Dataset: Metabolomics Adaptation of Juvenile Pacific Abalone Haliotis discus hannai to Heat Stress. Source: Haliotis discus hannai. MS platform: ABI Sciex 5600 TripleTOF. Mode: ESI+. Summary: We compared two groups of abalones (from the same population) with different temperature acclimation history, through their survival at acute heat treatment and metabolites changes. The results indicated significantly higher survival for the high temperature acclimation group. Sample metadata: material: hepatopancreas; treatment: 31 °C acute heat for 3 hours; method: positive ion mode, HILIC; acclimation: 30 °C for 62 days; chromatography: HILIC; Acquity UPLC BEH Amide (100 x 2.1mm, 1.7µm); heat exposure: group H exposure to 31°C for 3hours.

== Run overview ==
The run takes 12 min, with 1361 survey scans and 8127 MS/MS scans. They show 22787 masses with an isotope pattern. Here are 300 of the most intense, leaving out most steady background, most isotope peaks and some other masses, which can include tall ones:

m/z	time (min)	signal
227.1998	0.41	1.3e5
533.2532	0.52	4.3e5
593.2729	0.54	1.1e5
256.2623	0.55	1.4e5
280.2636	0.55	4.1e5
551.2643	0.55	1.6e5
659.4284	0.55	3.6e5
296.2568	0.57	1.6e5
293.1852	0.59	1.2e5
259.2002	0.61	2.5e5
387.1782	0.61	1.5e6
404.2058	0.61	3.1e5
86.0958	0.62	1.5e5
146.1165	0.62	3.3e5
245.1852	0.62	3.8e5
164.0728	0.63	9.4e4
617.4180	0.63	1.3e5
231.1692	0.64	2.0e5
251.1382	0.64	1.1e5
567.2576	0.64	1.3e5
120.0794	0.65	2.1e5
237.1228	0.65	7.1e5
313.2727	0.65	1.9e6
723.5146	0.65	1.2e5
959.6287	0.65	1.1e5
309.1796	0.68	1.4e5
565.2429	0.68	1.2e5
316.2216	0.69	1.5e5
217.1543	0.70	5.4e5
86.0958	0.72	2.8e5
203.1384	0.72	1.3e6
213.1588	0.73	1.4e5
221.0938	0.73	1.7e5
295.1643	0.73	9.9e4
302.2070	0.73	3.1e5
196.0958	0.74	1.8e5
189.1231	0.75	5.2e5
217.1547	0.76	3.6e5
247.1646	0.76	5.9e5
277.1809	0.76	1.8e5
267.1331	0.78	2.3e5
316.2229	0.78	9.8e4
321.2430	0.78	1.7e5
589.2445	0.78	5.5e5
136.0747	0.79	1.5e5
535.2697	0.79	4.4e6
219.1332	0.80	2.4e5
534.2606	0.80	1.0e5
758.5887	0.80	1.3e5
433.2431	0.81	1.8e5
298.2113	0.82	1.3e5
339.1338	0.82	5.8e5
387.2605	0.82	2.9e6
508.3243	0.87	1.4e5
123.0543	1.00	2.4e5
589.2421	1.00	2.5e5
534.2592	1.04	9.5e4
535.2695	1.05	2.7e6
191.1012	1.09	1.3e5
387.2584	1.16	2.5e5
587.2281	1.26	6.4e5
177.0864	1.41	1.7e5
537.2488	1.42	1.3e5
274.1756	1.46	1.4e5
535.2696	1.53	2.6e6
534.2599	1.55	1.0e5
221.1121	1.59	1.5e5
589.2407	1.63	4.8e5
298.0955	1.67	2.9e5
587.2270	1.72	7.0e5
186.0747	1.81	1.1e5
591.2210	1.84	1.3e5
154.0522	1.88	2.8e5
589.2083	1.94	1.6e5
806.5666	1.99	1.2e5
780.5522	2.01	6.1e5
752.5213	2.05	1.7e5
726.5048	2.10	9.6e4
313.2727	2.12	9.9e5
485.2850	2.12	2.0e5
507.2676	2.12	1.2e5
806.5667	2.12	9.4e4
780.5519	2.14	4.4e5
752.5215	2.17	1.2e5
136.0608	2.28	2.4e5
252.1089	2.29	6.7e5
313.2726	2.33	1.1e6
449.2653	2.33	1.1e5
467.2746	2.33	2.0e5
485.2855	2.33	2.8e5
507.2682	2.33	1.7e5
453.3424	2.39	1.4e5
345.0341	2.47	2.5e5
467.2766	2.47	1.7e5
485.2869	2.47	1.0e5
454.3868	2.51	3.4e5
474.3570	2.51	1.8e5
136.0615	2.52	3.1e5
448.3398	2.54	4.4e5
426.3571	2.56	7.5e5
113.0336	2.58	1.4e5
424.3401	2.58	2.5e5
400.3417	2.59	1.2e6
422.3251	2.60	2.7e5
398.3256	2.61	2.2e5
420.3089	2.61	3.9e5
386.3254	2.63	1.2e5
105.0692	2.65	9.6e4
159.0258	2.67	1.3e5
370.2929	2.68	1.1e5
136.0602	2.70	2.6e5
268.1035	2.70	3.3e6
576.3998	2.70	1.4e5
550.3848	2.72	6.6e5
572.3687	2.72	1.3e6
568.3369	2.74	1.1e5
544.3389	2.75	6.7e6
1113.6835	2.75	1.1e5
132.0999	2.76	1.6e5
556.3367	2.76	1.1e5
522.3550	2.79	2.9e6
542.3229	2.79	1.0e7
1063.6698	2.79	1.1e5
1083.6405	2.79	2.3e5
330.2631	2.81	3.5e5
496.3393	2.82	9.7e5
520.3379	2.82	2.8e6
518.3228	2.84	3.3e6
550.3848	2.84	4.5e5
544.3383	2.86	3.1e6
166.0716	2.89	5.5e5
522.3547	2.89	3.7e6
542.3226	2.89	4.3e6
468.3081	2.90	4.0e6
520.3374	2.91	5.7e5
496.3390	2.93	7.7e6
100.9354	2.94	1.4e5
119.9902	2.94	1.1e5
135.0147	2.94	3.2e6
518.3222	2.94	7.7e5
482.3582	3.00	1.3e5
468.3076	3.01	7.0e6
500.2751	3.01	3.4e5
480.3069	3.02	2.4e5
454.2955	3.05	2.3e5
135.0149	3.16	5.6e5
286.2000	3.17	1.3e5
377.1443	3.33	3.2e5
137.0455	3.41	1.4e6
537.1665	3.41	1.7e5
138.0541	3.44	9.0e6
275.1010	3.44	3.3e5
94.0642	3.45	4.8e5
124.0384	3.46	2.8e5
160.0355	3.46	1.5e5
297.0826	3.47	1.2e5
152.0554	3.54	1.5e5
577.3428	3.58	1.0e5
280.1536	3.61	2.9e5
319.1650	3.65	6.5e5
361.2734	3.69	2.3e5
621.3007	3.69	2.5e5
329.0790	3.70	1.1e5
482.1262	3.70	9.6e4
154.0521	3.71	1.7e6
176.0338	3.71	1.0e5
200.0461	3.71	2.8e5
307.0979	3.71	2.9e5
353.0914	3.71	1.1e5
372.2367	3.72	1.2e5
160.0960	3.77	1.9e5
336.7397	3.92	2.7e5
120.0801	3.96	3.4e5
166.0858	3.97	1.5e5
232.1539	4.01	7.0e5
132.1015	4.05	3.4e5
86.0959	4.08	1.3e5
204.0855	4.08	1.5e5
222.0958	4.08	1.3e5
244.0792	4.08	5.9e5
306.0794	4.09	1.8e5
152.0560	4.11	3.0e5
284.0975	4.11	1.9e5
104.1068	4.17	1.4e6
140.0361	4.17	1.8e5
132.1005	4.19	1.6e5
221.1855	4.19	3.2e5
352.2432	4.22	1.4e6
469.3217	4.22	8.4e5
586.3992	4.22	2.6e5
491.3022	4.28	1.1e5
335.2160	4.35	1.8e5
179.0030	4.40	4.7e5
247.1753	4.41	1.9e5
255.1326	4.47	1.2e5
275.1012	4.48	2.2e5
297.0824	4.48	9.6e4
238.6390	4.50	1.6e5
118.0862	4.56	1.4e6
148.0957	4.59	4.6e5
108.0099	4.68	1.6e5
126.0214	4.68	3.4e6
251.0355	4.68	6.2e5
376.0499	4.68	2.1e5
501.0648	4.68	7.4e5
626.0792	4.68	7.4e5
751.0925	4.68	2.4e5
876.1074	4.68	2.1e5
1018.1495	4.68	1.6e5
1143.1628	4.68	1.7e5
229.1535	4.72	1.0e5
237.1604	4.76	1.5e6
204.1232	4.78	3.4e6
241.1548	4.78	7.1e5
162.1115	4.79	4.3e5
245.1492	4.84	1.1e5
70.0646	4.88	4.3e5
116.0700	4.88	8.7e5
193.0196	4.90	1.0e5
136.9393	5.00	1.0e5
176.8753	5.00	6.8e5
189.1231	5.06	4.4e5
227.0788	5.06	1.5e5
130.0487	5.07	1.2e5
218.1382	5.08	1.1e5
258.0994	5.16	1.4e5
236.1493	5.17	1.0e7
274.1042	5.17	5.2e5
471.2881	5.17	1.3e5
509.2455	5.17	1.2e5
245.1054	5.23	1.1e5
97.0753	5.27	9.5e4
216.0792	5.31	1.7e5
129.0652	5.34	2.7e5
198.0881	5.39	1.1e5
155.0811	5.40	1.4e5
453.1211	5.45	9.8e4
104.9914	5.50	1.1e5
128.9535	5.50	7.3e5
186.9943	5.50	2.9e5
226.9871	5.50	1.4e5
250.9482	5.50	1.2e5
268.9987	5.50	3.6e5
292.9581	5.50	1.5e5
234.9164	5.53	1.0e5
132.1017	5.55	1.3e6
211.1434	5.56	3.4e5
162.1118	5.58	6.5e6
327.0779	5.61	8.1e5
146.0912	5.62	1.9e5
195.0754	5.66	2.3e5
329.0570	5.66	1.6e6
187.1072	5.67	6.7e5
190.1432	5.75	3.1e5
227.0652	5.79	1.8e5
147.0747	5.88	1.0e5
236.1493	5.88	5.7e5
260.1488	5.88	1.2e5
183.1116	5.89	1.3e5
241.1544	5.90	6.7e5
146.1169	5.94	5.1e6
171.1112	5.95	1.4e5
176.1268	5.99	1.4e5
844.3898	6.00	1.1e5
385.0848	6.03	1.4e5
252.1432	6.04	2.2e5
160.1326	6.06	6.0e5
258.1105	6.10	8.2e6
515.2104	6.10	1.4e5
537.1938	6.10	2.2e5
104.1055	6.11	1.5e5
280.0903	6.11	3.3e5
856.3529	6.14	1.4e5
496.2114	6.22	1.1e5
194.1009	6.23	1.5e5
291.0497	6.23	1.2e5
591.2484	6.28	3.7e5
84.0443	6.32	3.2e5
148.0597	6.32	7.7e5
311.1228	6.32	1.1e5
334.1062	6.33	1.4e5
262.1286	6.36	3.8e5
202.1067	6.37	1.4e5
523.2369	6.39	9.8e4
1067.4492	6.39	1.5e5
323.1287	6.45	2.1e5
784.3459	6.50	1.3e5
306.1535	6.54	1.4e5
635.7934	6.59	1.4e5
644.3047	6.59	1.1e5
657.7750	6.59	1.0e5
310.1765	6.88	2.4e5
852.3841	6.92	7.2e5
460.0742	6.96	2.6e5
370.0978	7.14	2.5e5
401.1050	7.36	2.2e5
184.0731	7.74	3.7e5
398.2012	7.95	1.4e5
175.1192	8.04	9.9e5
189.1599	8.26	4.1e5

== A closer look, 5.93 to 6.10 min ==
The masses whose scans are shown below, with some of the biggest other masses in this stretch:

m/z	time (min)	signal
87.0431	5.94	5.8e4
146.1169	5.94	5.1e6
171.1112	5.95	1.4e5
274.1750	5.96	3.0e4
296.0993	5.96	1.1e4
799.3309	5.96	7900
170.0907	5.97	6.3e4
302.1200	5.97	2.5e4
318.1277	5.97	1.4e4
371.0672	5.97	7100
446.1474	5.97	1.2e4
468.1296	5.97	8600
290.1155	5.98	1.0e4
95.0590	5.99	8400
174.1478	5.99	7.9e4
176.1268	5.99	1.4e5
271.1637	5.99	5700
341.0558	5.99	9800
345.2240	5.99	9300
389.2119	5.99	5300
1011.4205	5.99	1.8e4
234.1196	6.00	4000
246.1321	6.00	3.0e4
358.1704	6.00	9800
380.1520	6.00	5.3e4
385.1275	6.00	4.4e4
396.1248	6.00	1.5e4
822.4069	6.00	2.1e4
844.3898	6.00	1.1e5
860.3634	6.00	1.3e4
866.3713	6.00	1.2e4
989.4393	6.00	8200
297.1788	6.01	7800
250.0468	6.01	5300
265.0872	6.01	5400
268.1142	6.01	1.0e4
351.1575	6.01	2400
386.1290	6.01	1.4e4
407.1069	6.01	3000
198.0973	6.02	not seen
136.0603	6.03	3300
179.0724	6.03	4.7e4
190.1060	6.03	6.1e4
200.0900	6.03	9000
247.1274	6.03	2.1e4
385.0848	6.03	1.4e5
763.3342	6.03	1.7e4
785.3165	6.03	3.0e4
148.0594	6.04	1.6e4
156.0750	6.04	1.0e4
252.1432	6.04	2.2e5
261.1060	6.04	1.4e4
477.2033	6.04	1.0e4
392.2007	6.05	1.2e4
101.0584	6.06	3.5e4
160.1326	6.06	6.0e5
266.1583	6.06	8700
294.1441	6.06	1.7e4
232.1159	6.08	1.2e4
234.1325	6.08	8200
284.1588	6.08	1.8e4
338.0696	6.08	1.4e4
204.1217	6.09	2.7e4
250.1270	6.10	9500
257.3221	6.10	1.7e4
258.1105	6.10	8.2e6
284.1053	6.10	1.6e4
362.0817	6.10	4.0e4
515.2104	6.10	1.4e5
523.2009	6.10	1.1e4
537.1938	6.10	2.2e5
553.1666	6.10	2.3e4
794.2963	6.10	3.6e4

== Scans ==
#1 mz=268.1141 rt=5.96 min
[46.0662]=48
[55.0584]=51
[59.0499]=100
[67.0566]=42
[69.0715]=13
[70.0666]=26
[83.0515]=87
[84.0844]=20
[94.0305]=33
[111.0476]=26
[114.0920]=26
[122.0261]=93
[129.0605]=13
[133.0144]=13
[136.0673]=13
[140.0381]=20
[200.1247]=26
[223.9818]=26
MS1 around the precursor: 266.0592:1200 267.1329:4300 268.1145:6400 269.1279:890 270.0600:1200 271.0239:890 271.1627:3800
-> Small ions: 70.0666 C4H8N+, 69.0715 C5H9+, 59.0499 C3H7O+, 46.0662 C2H8N+. No formula scored well. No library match.

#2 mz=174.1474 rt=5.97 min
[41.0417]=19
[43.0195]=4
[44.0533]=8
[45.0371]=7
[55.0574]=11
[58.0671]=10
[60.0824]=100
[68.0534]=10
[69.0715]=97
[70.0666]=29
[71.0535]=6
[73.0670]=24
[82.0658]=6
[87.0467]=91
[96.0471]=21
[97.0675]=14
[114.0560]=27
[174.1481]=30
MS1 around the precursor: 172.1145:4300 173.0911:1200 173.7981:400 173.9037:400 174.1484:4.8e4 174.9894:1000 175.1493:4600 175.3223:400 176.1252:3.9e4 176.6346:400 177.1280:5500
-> Ion formula probably C9H20NO2+. (p = 0.86).
Fragment ions: 43.0195 C2H3O+ (loss of C7H17NO) | 58.0671 C3H8N+ (loss of C6H12O2) | 60.0824 C3H10N+ (loss of C6H10O2) | 69.0715 C5H9+ (loss of C4H11NO2) | 70.0666 C4H8N+ (loss of C5H12O2) | 82.0658 C5H8N+

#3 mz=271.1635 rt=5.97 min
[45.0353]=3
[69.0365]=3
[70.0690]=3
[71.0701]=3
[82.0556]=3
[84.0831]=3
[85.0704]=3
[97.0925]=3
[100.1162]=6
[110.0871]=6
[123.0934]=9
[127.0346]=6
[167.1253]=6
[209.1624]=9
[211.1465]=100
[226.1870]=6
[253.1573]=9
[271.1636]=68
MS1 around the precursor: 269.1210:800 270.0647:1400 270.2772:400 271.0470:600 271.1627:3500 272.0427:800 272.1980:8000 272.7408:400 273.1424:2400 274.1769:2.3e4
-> Losses from the precursor: C2H4O2 to 211.1465. Ranked ion formulas (unconfirmed): C13H23N2O4+, score 0.10. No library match.

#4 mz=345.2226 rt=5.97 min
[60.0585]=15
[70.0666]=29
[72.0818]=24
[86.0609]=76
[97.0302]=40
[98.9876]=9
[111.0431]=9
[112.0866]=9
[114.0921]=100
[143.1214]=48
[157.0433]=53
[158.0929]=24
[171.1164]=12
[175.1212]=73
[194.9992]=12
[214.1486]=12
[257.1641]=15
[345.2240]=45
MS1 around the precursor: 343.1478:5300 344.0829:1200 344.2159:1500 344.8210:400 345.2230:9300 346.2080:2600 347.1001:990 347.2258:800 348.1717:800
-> Ion formula probably C14H29N6O4+. (p = 0.57).
Candidates for C14H28N6O4 [M+H]+, with the chance of each: Val-Ala-Arg, CC(NC(=O)C(N)C(C)C)C(=O)NC(CCCN=C(N)N)C(=O)O (0.06) | alanylvalylarginine, CC(N)C(=O)NC(C(=O)NC(CCCN=C(N)N)C(=O)O)C(C)C (0.04) | something else (0.90)
Fragment ions: 70.0666 C4H8N+ | 72.0818 C4H10N+ | 86.0609 C4H8NO+ | 97.0302 C5H5O2+ | 112.0866 C5H10N3+ | 114.0921 C6H12NO+ | 158.0929 C6H12N3O2+ (loss of C8H17N3O2) | 175.1212 C6H15N4O2+ (loss of C8H14N2O2) | 257.1641 C11H21N4O3+ (loss of C3H8N2O) | 345.2240 C14H29N6O4+ precursor

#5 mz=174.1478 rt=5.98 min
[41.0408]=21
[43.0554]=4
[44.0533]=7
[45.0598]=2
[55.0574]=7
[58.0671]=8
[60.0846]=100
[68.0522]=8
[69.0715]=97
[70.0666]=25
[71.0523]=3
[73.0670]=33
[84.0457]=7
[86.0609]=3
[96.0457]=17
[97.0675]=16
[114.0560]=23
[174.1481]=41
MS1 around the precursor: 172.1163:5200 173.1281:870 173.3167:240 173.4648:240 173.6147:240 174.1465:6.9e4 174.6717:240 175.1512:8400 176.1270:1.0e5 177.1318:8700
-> Ion formula probably C9H20NO2+. Some main peaks are unassigned, so the spectrum may be mixed.

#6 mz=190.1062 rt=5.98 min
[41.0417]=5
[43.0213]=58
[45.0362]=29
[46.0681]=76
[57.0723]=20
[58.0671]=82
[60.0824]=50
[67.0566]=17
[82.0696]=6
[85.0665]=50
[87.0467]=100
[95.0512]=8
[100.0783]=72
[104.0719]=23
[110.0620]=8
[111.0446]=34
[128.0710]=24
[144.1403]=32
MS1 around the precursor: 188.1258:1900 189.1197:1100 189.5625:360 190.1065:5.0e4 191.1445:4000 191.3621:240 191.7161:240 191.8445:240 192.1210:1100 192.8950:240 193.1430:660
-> The ion is C8H16NO4+. Some main peaks are unassigned, so the spectrum may be mixed.

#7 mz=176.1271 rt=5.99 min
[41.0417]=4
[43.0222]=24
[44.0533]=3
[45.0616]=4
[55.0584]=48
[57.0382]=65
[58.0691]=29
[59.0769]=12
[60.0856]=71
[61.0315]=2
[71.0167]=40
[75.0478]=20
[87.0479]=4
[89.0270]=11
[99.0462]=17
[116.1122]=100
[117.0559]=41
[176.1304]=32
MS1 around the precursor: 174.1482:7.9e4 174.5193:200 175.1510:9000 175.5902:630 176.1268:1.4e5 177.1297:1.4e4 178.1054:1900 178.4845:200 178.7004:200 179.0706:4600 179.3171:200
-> Losses from the precursor: C3H9N to 117.0559. No formula scored well. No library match.

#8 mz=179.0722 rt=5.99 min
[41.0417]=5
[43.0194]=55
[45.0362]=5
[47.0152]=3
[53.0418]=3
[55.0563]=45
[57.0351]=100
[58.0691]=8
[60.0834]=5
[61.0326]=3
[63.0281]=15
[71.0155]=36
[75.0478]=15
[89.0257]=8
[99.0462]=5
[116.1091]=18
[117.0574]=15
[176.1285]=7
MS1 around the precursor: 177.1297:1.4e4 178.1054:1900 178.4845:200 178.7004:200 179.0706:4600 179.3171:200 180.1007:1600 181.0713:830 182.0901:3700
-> Tentatively (4-carboxy-3-hydroxybutyl)-dimethylsulfanium, C[S+](C)CCC(O)CC(=O)O (C7H15O3S, [M]+). (p = 0.63).
Candidates for C7H15O3S [M]+, with the chance of each: (4-carboxy-3-hydroxybutyl)-dimethylsulfanium, C[S+](C)CCC(O)CC(=O)O (0.63) | something else (0.37)
Fragment ions: 43.0194 C2H3O+ (loss of C5H12O2S) | 57.0351 C3H5O+ (loss of C4H10O2S) | 63.0281 C2H7S+ (loss of C5H8O3) | 99.0462 C5H7O2+

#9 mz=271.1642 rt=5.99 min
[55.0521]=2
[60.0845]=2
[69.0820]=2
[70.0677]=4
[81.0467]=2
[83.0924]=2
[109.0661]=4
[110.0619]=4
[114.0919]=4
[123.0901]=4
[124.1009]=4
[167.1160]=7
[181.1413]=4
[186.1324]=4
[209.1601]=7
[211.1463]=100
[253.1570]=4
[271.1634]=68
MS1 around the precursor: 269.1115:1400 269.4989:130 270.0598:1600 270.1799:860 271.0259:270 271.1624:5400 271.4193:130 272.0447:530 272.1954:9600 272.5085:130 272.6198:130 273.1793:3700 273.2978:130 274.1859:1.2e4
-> Losses from the precursor: C2H4O2 to 211.1463. Ranked ion formulas (unconfirmed): C13H23N2O4+, score 0.65. The first would be C13H22N2O4 as [M+H]+. Assuming C13H23N2O4+: peaks explained: 253.1570 C13H21N2O3+, 211.1463 C11H19N2O2+, 114.0919 C6H12NO+, 110.0619 C6H8NO+, 109.0661 C7H9O+. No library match.

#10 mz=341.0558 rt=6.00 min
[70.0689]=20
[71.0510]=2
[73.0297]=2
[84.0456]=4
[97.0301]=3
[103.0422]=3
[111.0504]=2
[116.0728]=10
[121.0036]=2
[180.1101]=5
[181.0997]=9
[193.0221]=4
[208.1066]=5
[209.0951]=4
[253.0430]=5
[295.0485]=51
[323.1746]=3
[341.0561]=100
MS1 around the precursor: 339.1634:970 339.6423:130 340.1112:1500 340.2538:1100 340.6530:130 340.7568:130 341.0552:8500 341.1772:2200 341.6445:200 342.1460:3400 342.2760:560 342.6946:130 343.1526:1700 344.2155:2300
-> Small ions: 116.0728 C5H10NO2+, 84.0456 C4H6NO+. No formula scored well. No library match.

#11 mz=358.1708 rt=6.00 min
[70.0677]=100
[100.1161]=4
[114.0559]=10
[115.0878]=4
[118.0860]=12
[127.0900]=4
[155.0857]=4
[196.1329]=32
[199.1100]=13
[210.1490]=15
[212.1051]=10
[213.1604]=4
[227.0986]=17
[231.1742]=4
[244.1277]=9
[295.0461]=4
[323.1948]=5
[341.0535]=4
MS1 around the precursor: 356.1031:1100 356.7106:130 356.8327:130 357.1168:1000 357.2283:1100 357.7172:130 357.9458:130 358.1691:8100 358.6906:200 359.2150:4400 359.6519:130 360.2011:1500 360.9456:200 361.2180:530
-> Small ions: 118.0860 C5H12NO2+, 114.0559 C5H8NO2+. No formula scored well. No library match.

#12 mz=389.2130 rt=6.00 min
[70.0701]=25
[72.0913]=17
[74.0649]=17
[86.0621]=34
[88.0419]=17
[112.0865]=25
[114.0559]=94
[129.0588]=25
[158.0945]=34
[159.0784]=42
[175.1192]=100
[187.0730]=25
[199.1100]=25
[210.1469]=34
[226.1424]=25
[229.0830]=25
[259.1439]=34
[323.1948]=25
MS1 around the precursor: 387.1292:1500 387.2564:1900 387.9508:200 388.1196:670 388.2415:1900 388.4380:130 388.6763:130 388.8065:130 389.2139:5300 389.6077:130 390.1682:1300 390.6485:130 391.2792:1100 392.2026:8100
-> Small ions: 114.0559 C5H8NO2+, 86.0621 C4H8NO+. No formula scored well. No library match.

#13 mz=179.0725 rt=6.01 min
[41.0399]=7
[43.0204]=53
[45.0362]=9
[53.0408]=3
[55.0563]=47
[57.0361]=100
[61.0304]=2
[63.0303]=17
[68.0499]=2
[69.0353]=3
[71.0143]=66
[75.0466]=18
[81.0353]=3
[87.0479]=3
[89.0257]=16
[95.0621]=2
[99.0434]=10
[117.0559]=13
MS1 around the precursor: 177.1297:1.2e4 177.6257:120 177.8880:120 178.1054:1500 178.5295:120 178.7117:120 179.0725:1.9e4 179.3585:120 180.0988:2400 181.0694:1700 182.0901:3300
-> The ion is C7H15O3S+. Some main peaks are unassigned, so the spectrum may be mixed.

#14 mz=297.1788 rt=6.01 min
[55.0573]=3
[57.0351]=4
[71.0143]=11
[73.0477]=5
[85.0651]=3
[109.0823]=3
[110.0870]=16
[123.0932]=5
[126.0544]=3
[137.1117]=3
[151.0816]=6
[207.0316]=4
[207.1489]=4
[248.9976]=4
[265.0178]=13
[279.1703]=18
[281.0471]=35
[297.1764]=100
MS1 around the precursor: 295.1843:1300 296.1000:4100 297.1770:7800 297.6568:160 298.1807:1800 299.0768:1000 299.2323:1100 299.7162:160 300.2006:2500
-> Losses from the precursor: H2O to 279.1703. Small ions: 123.0932 C7H11N2+, 71.0143 C3H3O2+, 57.0351 C3H5O+. No formula scored well. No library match.

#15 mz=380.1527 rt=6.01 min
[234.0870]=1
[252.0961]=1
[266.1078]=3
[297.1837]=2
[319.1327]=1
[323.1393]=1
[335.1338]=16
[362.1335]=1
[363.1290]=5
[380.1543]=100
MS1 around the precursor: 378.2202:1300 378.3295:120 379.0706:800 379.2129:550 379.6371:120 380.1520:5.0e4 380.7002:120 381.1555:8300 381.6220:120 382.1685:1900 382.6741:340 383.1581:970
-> Losses from the precursor: NH3 to 363.1290, CH3NO to 335.1338. Ranked ion formulas (unconfirmed): C19H27ClN3OS+, score 0.09. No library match.

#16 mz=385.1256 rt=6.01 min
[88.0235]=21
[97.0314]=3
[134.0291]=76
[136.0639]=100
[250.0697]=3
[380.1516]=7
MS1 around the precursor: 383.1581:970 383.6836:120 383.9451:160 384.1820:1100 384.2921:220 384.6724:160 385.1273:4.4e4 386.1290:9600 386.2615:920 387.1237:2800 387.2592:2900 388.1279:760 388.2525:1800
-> Putatively S-adenosylhomocysteine (C14H20N6O5S, [M+H]+): C(SCCC(N)C(=O)O)C1OC(n2cnc3c(N)ncnc32)C(O)C1O Regioisomers cannot be ruled out by MS2.
Fragment ions: 88.0235 C3H6NS+ | 134.0291 C4H8NO2S+ (*SCCC(N)C(=O)O) | 136.0639 C5H6N5+ protonated adenine

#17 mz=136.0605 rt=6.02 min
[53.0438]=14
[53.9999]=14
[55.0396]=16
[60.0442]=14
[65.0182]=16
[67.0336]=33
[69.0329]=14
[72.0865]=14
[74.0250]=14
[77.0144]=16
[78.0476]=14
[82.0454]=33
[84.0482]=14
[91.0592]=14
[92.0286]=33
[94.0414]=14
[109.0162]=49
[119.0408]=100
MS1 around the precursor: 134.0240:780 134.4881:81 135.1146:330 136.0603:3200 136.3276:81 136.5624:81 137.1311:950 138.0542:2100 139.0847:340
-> The ion is C5H6N5+. Some main peaks are unassigned, so the spectrum may be mixed.

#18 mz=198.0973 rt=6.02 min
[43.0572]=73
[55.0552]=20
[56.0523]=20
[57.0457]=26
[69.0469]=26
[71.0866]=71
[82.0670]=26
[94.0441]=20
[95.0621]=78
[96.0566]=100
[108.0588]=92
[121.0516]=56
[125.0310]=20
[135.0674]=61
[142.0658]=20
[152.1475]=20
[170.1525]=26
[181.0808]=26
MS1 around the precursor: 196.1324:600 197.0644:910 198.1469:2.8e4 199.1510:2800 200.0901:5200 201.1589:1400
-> Ranked ion formulas (unconfirmed): C7H12N5O2+, score 0.59. The first would be C7H11N5O2 as [M+H]+. Assuming C7H12N5O2+: assigned ions: 135.0674 C6H7N4+, 121.0516 C5H5N4+, 96.0566 C4H6N3+, 95.0621 C5H7N2+, 82.0670 C5H8N+, 57.0457 C2H5N2+, 55.0552 C4H7+. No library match.

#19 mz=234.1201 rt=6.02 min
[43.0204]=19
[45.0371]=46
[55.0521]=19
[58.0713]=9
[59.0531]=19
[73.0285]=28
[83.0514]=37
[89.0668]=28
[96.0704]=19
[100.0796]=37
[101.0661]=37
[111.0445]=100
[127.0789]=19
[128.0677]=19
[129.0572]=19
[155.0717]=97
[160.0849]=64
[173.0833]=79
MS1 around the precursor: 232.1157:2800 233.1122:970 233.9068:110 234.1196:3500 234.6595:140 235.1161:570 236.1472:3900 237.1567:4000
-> Small ions: 73.0285 C3H5O2+. No formula scored well. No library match.

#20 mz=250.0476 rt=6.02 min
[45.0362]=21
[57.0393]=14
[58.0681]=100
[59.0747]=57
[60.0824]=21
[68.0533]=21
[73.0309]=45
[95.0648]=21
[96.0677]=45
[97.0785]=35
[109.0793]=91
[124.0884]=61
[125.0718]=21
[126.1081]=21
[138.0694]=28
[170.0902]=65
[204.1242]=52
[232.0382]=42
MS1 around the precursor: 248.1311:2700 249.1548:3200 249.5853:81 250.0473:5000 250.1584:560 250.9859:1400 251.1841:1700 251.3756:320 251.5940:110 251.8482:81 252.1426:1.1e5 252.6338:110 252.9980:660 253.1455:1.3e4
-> Small ions: 60.0824 C3H10N+. No formula scored well. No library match.

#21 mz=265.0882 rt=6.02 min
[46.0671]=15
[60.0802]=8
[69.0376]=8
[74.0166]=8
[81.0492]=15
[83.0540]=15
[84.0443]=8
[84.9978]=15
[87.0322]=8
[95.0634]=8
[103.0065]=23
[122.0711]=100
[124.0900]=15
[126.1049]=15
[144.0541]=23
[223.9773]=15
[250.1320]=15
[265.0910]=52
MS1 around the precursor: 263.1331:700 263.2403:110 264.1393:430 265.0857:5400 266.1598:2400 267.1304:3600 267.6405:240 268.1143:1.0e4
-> Small ions: 60.0802 C3H10N+, 46.0671 C2H8N+. No formula scored well. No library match.

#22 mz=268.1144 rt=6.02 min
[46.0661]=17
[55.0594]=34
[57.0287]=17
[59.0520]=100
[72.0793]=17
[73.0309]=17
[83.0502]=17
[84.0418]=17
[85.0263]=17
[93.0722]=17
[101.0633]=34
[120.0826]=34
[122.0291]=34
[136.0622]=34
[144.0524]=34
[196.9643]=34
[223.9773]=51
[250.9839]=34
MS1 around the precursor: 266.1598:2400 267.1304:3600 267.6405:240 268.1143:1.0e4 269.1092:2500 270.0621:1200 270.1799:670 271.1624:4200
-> Small ions: 120.0826 C8H10N+, 93.0722 C7H9+, 46.0661 C2H8N+. No formula scored well. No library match.

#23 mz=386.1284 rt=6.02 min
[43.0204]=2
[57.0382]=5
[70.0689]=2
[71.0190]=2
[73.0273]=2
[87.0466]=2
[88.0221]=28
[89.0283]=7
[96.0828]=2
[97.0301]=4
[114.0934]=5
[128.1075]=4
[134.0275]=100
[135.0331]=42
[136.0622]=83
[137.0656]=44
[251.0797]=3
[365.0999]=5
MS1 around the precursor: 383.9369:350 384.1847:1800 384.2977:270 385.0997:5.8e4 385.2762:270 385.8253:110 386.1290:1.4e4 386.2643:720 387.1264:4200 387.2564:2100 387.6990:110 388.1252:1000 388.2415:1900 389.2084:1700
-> Likely S-adenosylhomocysteine, Nc1ncnc2c1ncn2C1OC(CSCCC(N)C(=O)O)C(O)C1O (C14H20N6O5S, [M+H]+). (p = 0.78) Class: 5'-deoxyribonucleosides. The selected precursor is its M+1 isotope peak.

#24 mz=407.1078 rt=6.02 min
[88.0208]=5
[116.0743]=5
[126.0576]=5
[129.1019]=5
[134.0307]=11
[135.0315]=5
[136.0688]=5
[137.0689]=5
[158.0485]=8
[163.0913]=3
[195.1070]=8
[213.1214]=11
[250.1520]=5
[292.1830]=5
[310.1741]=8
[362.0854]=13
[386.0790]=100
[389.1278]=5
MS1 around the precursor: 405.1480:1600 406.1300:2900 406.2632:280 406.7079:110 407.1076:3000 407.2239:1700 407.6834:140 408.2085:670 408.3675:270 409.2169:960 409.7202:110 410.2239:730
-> Appears at about the same time as scan 16, and together they fit one molecule, C14H20N6O5S, as [M+H]+ there and [M+Na]+ here. The ion is then C14H20N6NaO5S+.

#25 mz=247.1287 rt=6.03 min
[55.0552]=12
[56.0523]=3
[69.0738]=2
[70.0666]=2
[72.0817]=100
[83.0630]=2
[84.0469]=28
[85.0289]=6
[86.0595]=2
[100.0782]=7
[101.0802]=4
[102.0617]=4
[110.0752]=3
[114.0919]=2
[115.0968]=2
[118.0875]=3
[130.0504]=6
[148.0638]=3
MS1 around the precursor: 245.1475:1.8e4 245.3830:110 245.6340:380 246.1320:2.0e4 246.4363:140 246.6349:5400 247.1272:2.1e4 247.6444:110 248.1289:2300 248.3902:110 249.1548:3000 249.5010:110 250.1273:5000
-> Ion C10H19N2O5+, likely [M+H]+ of C10H18N2O5; structure open. (p = 0.94).
Candidates for C10H18N2O5 [M+H]+, with the chance of each: gamma-glutamylvaline, CC(C)C(NC(=O)CCC(N)C(=O)O)C(=O)O (0.29) | H-glu-val-oh, CC(C)C(NC(=O)C(N)CCC(=O)O)C(=O)O (0.11) | something else (0.60)
Fragment ions: 55.0552 C4H7+ (loss of C6H12N2O5) | 72.0817 C4H10N+ (loss of C6H9NO5) | 85.0289 C4H5O2+ (loss of C6H14N2O3) | 130.0504 C5H8NO3+ (loss of C5H11NO2)

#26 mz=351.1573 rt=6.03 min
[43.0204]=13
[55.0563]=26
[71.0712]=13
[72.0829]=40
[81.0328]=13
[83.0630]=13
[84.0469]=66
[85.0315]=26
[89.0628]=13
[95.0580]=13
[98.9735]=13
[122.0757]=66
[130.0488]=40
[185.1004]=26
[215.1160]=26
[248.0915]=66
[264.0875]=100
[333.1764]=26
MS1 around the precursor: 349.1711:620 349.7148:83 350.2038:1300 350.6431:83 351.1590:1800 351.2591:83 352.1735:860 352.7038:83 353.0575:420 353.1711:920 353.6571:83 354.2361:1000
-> Small ions: 72.0829 C4H10N+. No formula scored well. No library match.

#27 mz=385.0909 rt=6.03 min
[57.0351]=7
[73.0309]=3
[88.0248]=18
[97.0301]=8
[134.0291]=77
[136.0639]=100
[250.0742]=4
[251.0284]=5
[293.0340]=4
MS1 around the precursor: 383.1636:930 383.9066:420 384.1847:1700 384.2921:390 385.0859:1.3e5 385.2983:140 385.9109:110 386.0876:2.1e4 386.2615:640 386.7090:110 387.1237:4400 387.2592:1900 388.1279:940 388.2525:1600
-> Small ions: 57.0351 C3H5O+. Ranked ion formulas (unconfirmed): C18H17ClF3N2O2+, score 0.31. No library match.

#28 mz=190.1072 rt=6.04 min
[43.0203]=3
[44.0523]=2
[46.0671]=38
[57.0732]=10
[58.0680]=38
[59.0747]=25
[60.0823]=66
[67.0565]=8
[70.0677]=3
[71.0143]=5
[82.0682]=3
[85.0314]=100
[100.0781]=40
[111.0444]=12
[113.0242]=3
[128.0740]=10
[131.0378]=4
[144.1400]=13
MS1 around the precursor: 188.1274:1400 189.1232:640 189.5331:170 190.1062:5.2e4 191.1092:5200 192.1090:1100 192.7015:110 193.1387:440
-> Ion formula probably C8H16NO4+. Some main peaks are unassigned, so the spectrum may be mixed.

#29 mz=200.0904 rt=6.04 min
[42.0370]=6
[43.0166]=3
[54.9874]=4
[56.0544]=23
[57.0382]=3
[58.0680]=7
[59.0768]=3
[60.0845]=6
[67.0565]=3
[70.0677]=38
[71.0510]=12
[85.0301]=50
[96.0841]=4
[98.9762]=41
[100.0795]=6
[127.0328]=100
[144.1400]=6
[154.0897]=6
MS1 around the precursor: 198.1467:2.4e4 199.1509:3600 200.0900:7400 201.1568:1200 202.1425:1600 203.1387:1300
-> Ion formula probably C9H14NO4+. Some main peaks are unassigned, so the spectrum may be mixed.

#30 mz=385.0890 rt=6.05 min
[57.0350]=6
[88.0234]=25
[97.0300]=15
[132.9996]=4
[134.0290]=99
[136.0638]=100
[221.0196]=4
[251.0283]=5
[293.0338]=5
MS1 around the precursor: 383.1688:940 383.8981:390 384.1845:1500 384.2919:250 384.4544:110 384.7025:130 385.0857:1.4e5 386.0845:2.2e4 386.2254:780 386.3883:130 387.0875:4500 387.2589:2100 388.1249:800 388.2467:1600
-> Small ions: 57.0350 C3H5O+. Ranked ion formulas (unconfirmed): C12H21N2O10S+, score 0.15. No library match.

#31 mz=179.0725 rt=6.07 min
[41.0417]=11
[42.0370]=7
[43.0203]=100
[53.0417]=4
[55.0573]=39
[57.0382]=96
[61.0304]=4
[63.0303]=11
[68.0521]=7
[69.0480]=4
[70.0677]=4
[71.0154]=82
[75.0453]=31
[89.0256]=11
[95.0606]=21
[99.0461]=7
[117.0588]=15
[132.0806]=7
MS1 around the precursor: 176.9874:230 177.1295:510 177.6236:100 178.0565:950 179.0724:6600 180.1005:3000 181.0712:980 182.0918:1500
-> The ion is C7H15O3S+. Some main peaks are unassigned, so the spectrum may be mixed.

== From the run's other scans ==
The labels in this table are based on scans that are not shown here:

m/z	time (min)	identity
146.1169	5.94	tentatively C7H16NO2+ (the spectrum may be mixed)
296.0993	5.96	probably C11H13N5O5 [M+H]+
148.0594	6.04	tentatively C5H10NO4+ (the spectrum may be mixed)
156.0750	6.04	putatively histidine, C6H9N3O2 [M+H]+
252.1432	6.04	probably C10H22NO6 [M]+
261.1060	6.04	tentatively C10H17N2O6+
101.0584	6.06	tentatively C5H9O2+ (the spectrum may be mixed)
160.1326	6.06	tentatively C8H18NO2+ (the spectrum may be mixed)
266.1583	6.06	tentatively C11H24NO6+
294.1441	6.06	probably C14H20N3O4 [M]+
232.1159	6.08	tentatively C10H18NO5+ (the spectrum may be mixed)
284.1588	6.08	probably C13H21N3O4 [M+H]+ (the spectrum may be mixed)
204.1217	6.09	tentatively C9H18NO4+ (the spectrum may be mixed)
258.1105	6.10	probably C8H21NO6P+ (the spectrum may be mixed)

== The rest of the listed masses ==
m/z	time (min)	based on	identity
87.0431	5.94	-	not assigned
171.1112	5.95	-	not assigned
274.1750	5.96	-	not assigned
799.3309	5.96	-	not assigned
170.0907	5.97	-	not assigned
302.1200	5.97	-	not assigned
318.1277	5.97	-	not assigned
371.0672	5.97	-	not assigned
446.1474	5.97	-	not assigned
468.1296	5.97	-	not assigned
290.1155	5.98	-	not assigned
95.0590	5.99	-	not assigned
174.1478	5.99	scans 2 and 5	tentatively C9H20NO2+
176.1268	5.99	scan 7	not assigned
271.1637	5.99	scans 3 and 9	not assigned
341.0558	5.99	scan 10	not assigned
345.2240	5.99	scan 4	tentatively C14H29N6O4+
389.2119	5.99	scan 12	not assigned
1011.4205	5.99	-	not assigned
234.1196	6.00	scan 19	not assigned
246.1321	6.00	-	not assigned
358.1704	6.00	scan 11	not assigned
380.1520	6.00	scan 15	not assigned
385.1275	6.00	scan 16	putatively S-adenosylhomocysteine, C14H20N6O5S [M+H]+
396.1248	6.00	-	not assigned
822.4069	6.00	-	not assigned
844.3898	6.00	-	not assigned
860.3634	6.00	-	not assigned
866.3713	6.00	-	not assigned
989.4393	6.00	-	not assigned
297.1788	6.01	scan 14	not assigned
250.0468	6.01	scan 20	not assigned
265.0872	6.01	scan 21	not assigned
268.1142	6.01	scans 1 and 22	not assigned
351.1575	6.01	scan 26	not assigned
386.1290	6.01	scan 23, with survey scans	probably an isotope peak of 385.1275
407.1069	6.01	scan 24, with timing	probably [M+Na]+ of the molecule that gives 385.1275 (putatively S-adenosylhomocysteine)
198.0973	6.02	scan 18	not assigned
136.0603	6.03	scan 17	probably C5H6N5+ (the spectrum may be mixed)
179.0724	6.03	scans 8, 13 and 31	tentatively (4-carboxy-3-hydroxybutyl)-dimethylsulfanium, C7H15O3S [M]+
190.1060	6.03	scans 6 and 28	probably C8H16NO4+ (the spectrum may be mixed)
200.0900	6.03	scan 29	tentatively C9H14NO4+ (the spectrum may be mixed)
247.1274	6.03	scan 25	probably C10H18N2O5 [M+H]+
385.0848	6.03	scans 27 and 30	not assigned
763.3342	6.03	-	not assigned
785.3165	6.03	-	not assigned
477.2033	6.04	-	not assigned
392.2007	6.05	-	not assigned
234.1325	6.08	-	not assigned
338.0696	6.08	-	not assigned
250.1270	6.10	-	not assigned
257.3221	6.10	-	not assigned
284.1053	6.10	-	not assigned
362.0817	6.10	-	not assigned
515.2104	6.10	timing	probably [2M+H]+ of the molecule that gives 258.1105 (C8H20NO6P)
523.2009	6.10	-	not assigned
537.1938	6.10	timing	probably [2M+Na]+ of the molecule that gives 258.1105 (C8H20NO6P)
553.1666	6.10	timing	probably [2M+K]+ of the molecule that gives 258.1105 (C8H20NO6P)
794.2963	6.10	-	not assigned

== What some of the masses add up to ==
- At 6.00 min, 2 masses probably come from one molecule, putatively S-adenosylhomocysteine (C14H20N6O5S): 385.1275 [M+H]+ and 407.1069 [M+Na]+.
- At 6.10 min, 4 masses probably come from one molecule, C8H20NO6P: 258.1105 [M+H]+, 515.2104 [2M+H]+, 537.1938 [2M+Na]+ and 553.1666 [2M+K]+.